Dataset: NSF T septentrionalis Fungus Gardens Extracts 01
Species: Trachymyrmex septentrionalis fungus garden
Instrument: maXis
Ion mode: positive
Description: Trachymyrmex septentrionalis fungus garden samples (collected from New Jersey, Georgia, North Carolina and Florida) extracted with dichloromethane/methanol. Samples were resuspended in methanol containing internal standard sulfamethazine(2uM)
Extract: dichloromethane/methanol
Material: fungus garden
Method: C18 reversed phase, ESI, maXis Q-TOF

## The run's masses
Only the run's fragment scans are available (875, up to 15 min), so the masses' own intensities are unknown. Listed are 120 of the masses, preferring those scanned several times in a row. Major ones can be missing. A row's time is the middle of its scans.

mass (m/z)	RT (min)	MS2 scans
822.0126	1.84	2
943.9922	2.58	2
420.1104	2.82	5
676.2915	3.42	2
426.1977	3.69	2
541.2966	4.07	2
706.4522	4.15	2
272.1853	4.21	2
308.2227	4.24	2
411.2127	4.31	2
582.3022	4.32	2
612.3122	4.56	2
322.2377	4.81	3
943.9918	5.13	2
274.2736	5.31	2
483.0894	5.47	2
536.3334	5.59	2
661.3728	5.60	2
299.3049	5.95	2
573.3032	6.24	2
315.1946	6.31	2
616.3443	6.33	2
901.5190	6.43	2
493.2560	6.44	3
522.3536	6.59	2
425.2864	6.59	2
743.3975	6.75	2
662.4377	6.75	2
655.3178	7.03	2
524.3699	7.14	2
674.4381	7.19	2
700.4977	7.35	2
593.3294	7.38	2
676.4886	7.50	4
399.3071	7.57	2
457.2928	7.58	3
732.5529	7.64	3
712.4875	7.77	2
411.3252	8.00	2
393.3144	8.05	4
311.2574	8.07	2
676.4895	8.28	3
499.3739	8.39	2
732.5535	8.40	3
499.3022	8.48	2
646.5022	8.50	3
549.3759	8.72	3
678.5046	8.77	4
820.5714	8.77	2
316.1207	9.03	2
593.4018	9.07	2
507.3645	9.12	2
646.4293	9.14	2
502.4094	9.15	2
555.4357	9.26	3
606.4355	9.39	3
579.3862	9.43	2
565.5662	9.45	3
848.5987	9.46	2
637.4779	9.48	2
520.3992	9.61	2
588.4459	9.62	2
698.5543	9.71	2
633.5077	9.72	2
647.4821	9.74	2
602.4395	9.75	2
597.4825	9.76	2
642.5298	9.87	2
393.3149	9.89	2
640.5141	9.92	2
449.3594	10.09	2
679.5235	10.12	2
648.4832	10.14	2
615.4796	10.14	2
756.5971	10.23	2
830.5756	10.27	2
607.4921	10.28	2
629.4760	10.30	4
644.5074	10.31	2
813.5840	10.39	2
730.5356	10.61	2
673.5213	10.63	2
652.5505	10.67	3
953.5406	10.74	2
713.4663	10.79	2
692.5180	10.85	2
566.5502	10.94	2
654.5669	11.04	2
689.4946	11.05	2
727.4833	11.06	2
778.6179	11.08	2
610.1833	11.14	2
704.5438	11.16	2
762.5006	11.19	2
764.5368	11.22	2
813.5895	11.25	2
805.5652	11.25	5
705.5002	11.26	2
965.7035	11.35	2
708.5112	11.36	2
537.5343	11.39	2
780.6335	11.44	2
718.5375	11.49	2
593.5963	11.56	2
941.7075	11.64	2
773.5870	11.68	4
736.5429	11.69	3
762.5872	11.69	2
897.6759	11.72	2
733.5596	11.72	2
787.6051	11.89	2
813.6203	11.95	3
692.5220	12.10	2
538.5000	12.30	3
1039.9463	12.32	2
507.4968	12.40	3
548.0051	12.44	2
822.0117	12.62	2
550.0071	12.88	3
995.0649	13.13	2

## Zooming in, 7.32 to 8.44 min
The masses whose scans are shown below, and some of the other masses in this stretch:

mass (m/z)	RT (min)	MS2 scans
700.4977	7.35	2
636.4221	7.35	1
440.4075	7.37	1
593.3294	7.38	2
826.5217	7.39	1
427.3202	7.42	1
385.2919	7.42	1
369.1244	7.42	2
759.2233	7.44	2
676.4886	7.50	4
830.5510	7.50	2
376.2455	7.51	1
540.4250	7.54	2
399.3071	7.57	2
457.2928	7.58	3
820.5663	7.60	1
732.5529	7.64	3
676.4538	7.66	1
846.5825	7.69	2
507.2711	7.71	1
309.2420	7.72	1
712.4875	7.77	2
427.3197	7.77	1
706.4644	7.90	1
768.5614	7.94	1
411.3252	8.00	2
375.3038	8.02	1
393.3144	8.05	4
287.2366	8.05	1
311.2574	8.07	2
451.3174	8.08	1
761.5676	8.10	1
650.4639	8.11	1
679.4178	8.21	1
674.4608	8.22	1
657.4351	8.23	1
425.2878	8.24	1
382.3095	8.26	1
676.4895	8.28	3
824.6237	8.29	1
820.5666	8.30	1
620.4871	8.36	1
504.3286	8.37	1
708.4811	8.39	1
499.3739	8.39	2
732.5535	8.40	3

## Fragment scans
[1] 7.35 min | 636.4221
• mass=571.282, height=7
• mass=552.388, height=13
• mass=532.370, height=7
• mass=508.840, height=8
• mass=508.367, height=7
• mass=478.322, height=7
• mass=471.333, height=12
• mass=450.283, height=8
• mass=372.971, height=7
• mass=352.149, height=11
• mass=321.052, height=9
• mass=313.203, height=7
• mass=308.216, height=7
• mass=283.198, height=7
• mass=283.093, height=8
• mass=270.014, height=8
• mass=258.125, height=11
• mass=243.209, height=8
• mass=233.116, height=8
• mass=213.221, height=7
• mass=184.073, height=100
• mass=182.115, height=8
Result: Ion formula probably C32H63NO9P+. Estimated probability 0.63.
Peak formulas, by exact mass: 184.073 C5H15NO4P+ | 213.221 C14H29O+ | 258.125 C12H21NO3P+ | 283.093 C10H20O7P+

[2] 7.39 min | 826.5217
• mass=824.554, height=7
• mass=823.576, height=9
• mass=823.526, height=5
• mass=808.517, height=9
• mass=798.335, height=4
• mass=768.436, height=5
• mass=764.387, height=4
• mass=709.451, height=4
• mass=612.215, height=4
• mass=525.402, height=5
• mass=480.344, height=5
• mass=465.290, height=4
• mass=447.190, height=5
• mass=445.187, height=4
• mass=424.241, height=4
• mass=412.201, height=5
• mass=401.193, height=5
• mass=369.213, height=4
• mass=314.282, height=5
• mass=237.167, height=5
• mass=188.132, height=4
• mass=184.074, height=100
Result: C44H77NO11P+; most likely C44H76NO11P as [M+H]+. No structure assigned. Estimated probability 0.75.
Peak formulas, by exact mass: 184.074 C5H15NO4P+ | 401.193 C16H34O9P+ | 445.187 C24H29O8+ | 480.344 C24H51NO6P+

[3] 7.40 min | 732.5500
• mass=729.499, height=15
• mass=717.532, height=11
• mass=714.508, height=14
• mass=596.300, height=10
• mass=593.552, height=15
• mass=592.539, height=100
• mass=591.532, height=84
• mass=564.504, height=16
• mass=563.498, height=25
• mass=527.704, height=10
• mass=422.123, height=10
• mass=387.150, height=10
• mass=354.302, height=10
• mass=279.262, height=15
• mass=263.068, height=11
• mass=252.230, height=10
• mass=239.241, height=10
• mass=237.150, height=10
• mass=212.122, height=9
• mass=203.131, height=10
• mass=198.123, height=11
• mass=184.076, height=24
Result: Ion formula probably C40H79NO8P+.

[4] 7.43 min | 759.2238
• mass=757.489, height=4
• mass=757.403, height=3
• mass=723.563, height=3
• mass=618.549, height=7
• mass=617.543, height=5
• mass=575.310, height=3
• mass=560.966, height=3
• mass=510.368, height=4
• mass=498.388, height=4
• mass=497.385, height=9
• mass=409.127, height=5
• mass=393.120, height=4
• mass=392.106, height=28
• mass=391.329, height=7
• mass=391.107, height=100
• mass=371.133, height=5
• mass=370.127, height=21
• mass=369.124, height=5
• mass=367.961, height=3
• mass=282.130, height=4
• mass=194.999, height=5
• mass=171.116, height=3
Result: [2M+Na]+ of C21H21O4P; a weak lead is Cc1ccc(OP(=O)(Oc2cccc(C)c2)Oc2ccccc2C)cc1 or something close to it. Another ion of the same compound would help confirm this. Estimated probability 0.52.

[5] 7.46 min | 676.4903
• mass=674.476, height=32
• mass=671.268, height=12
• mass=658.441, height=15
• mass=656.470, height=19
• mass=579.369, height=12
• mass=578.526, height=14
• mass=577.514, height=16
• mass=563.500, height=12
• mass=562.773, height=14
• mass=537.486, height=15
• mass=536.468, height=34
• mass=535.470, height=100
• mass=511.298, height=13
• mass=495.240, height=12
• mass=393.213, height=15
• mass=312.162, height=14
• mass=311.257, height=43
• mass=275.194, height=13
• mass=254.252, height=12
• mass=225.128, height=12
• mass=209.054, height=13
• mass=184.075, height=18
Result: Ion formula C36H71NO8P+; adduct and structure open.

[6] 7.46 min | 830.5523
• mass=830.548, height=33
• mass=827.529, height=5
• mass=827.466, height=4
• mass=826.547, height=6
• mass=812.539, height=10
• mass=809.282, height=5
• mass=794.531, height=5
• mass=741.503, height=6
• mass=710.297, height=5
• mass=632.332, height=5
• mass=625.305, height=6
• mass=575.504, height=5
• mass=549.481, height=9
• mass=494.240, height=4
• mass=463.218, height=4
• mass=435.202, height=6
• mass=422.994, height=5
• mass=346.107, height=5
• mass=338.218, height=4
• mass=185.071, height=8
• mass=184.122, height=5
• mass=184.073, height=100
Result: C44H81NO11P+; most likely C44H80NO11P as [M+H]+. No structure assigned. Estimated probability 0.79.
Peak formulas, by exact mass: 184.073 C5H15NO4P+ | 338.218 C15H32NO7+ | 346.107 C21H16NO4+ | 435.202 C23H31O8+ | 575.504 C37H67O4+ | 741.503 C41H74O9P+ | 794.531 C44H77NO9P+ | 812.539 C44H79NO10P+ | 830.548 precursor

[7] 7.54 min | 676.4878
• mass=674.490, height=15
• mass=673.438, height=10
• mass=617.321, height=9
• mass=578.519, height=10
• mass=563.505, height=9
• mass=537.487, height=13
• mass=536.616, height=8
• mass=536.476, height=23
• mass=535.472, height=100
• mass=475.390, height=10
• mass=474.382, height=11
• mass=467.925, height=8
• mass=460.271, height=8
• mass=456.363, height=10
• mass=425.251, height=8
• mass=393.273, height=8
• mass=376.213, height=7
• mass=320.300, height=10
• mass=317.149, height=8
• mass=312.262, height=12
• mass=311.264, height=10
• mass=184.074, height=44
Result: Ion formula probably C36H71NO8P+. Estimated probability 0.75.
Peak formulas, by exact mass: 184.074 C5H15NO4P+ | 475.390 C27H56O4P+ | 535.472 C34H63O4+ | 537.487 C34H65O4+

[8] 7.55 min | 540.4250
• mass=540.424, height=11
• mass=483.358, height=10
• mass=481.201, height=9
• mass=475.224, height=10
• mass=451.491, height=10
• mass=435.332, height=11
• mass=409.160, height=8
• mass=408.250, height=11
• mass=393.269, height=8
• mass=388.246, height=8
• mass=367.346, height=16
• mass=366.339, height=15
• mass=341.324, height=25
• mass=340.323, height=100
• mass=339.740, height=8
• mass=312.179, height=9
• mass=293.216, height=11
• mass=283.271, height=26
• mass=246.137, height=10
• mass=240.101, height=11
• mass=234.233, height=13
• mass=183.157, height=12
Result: Ion formula probably C31H58NO6+.

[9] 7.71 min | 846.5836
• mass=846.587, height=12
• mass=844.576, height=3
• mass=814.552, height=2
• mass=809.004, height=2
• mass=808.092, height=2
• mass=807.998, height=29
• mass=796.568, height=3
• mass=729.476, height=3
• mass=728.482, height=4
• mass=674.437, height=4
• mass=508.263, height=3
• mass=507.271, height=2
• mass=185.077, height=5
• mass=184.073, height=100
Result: Ion formula probably C45H85NO11P+. Estimated probability 0.58.
Peak formulas, by exact mass: 184.073 C5H15NO4P+ | 674.437 C35H65NO9P+ | 846.587 precursor

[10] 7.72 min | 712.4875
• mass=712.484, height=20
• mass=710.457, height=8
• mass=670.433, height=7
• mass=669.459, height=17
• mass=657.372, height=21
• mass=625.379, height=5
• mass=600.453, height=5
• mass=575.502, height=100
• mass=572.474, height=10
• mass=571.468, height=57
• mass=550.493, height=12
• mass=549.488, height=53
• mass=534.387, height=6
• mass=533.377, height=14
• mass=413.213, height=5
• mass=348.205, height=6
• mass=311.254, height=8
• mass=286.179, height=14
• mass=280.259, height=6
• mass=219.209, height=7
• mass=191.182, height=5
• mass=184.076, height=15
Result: Ion formula probably C37H72NNaO8P+. Estimated probability 0.68.
Peak formulas, by exact mass: 184.076 C12H10NO+ | 286.179 C18H24NO2+ | 311.254 C17H36NaO3+ | 534.387 C26H58NNaO6P+ | 549.488 C35H65O4+ | 571.468 C35H64NaO4+ | 575.502 C35H68NaO4+ | 712.484 precursor

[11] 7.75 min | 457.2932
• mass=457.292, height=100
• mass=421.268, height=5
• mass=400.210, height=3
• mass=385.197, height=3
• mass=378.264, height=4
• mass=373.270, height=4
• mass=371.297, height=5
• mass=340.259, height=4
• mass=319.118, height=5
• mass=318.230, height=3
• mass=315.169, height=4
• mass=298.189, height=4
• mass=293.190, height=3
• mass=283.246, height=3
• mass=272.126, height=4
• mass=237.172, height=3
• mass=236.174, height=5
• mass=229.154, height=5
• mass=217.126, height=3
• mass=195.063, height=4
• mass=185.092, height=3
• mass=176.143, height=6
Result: Ion formula probably C28H41O5+. This scan alone may not settle the call.

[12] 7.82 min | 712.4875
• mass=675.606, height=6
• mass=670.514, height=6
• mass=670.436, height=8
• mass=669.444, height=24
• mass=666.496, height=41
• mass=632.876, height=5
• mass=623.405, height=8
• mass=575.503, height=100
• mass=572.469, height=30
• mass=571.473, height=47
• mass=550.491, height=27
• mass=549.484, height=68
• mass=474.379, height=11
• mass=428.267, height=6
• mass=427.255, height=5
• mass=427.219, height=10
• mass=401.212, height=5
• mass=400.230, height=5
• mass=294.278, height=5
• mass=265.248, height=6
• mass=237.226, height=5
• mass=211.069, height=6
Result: C37H72NNaO8P+; most likely C37H72NO8P as [M+Na]+. No structure assigned. Estimated probability 0.75.
Peak formulas, by exact mass: 294.278 C19H36NO+ | 549.484 C33H66NaO4+ | 623.405 C33H61NaO7P+ | 669.444 C35H67NaO8P+

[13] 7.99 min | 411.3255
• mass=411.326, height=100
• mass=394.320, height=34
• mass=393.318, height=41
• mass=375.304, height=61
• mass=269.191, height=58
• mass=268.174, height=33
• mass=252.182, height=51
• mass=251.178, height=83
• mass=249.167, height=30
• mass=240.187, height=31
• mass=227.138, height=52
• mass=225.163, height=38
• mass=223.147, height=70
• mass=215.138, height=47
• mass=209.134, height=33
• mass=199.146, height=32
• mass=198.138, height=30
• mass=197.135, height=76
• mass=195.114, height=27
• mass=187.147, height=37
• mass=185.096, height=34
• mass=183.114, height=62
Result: Ion formula C28H43O2+; adduct and structure open. Some main peaks are unassigned, so the spectrum may be mixed.

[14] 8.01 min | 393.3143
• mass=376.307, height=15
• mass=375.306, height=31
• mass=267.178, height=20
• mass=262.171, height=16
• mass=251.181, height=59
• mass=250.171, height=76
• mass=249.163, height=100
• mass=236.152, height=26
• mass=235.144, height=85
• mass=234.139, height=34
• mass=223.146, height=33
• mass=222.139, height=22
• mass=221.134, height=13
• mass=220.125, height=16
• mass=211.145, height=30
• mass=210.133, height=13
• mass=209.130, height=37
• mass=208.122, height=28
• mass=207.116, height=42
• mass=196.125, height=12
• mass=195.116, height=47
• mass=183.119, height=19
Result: Ion formula probably C28H41O+. This scan alone may not settle the call.

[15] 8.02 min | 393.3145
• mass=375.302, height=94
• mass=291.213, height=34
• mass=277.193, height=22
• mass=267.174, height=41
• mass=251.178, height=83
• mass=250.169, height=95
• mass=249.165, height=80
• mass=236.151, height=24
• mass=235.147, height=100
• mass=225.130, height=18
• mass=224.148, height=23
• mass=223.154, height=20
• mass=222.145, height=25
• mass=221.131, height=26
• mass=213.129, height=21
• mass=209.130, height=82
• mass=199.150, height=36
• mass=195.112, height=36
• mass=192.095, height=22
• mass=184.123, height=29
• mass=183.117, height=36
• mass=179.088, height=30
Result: Ion formula probably C28H41O+.

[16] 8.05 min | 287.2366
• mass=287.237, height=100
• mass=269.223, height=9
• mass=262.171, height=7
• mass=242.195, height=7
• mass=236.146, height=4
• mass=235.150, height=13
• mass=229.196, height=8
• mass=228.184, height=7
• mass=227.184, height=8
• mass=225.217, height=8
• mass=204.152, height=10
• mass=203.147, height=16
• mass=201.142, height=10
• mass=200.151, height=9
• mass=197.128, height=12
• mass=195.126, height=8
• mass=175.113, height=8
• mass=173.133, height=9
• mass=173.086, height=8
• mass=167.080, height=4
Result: Ion formula probably C20H31O+. Another ion of the same compound would help confirm this.

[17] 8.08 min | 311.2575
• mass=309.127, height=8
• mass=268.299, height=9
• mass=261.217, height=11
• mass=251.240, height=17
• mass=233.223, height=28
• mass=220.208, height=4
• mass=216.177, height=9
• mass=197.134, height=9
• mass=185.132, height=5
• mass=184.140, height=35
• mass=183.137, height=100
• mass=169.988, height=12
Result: Ion formula C19H35O3+; adduct and structure open. Some main peaks are unassigned, so the spectrum may be mixed.

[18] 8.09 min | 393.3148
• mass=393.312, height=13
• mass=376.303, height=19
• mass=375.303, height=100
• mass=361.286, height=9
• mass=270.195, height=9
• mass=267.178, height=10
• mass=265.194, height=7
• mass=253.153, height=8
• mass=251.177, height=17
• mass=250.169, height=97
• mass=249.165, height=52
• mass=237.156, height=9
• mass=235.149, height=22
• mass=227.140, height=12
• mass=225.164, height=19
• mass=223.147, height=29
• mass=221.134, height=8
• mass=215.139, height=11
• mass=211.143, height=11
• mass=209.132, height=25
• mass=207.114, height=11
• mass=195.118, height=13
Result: Ion formula probably C28H41O+. This scan alone may not settle the call. Estimated probability 0.84.
Peak formulas, by exact mass: 209.132 C16H17+ | 223.147 C17H19+ | 225.164 C17H21+ | 235.149 C18H19+ | 249.165 C19H21+ | 265.194 C20H25+ | 375.303 C28H39+ | 393.312 precursor
Possible structures (probability): 0.13 Citreoanthrasteroide B, Cc1c2c(cc3c1CC(O)CC3)C1CCC(C(C)C=CC(C)C(C)C)C1(C)C=C2 as [M+H]+ | 0.07 ergosta-7,9(11),22-trien-3beta,5beta,6beta-triol, CC(C)C(C)C=CC(C)C1CCC2C3=CC(O)C4(O)CC(O)CCC4(C)C3=CCC21C as [M+H-2H2O]+ | 0.80 not listed

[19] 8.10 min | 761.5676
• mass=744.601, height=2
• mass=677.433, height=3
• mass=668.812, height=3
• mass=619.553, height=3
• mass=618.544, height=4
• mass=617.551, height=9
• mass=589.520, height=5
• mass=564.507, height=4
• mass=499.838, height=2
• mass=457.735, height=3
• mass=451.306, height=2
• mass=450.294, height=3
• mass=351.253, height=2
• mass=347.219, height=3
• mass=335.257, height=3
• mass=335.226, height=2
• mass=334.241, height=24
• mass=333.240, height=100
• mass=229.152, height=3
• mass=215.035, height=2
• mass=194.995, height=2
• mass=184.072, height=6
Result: Ion formula probably C42H82O9P+.

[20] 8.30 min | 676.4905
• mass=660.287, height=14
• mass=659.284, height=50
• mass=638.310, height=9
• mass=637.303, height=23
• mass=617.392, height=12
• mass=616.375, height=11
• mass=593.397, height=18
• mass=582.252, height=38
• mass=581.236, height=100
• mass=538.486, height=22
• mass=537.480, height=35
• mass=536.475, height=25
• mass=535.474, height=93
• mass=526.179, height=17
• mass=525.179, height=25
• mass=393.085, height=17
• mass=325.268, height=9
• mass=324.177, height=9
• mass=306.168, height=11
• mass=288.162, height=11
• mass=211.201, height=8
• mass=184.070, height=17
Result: Ion formula probably C36H71NO8P+. Some main peaks are unassigned, so the spectrum may be mixed.

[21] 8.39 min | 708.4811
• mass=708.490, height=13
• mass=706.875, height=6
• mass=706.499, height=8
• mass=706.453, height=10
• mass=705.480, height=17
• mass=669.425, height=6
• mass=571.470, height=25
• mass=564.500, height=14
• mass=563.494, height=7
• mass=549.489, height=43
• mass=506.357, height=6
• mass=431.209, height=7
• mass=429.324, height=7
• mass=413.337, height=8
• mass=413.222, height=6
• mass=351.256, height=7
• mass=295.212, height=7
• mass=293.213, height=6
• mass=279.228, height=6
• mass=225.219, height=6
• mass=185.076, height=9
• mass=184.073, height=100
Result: Ion formula probably C36H71NO10P+. Estimated probability 0.75.
Peak formulas, by exact mass: 184.073 C5H15NO4P+ | 295.212 C14H31O6+ | 549.489 C35H65O4+ | 564.500 C35H66NO4+

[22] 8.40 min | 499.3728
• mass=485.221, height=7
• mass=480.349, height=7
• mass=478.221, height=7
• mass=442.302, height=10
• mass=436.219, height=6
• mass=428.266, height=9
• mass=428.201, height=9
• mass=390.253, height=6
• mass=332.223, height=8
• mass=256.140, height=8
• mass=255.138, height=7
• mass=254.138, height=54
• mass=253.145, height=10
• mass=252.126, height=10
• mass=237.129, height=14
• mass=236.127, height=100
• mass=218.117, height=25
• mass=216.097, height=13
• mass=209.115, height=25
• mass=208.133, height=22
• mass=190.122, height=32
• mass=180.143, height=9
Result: Ion formula probably C27H51N2O6+. Another ion of the same compound would help confirm this.

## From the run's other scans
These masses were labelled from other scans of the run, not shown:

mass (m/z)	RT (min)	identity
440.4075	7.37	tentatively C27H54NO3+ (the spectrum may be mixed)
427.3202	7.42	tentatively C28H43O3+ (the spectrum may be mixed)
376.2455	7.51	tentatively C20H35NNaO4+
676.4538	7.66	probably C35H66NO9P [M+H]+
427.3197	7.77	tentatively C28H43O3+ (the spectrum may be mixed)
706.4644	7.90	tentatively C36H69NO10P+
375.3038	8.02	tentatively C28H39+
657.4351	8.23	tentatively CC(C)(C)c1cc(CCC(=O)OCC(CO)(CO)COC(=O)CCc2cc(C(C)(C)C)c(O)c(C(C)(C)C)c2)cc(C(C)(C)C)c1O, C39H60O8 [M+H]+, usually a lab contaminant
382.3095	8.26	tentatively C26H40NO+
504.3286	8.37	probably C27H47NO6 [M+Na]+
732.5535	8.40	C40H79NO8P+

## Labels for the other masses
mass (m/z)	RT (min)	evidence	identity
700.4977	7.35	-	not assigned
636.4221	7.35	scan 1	tentatively C32H63NO9P+
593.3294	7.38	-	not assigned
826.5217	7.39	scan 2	probably C44H76NO11P [M+H]+
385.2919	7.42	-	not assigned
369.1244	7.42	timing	probably [M+H]+ of the molecule that gives 759.2233 (tentatively Cc1ccc(OP(=O)(Oc2cccc(C)c2)Oc2ccccc2C)cc1 or an isomer), usually a lab contaminant
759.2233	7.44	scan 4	tentatively Cc1ccc(OP(=O)(Oc2cccc(C)c2)Oc2ccccc2C)cc1 or an isomer, C21H21O4P [2M+Na]+, usually a lab contaminant
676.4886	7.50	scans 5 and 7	probably C36H71NO8P+
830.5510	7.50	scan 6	probably C44H80NO11P [M+H]+
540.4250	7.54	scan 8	tentatively C31H58NO6+
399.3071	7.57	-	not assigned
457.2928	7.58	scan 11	tentatively C28H41O5+
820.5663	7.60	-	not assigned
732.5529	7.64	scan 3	tentatively C40H79NO8P+
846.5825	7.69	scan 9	tentatively C45H85NO11P+
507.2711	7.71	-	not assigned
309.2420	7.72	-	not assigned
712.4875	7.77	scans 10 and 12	probably C37H72NO8P [M+Na]+
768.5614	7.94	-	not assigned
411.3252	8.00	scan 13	probably C28H43O2+ (the spectrum may be mixed)
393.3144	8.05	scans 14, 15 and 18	tentatively C28H41O+
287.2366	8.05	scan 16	tentatively C20H31O+
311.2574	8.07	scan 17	probably C19H35O3+ (the spectrum may be mixed)
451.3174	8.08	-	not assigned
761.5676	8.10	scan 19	tentatively C42H82O9P+
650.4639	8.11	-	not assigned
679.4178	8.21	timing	probably [M+Na]+ of the molecule that gives 657.4351 (C39H60O8), usually a lab contaminant
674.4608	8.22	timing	probably [M+NH4]+ of the molecule that gives 657.4351 (C39H60O8), usually a lab contaminant
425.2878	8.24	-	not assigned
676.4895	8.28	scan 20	tentatively C36H71NO8P+ (the spectrum may be mixed)
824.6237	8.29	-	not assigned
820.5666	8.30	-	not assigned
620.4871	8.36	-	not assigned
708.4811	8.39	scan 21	tentatively C36H71NO10P+
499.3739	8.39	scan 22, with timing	probably [M+NH4]+ of the molecule that gives 504.3286 (C27H47NO6)

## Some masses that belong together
- At 7.44 min, 2 masses probably come from one molecule, tentatively Cc1ccc(OP(=O)(Oc2cccc(C)c2)Oc2ccccc2C)cc1 or an isomer (C21H21O4P), usually a lab contaminant: 759.2233 [2M+Na]+ and 369.1244 [M+H]+.
- At 8.23 min, 3 masses probably come from one molecule, tentatively CC(C)(C)c1cc(CCC(=O)OCC(CO)(CO)COC(=O)CCc2cc(C(C)(C)C)c(O)c(C(C)(C)C)c2)cc(C(C)(C)C)c1O (C39H60O8), usually a lab contaminant: 657.4351 [M+H]+, 679.4178 [M+Na]+ and 674.4608 [M+NH4]+.
- At 8.37 min, 2 masses probably come from one molecule, C27H47NO6: 504.3286 [M+Na]+ and 499.3739 [M+NH4]+.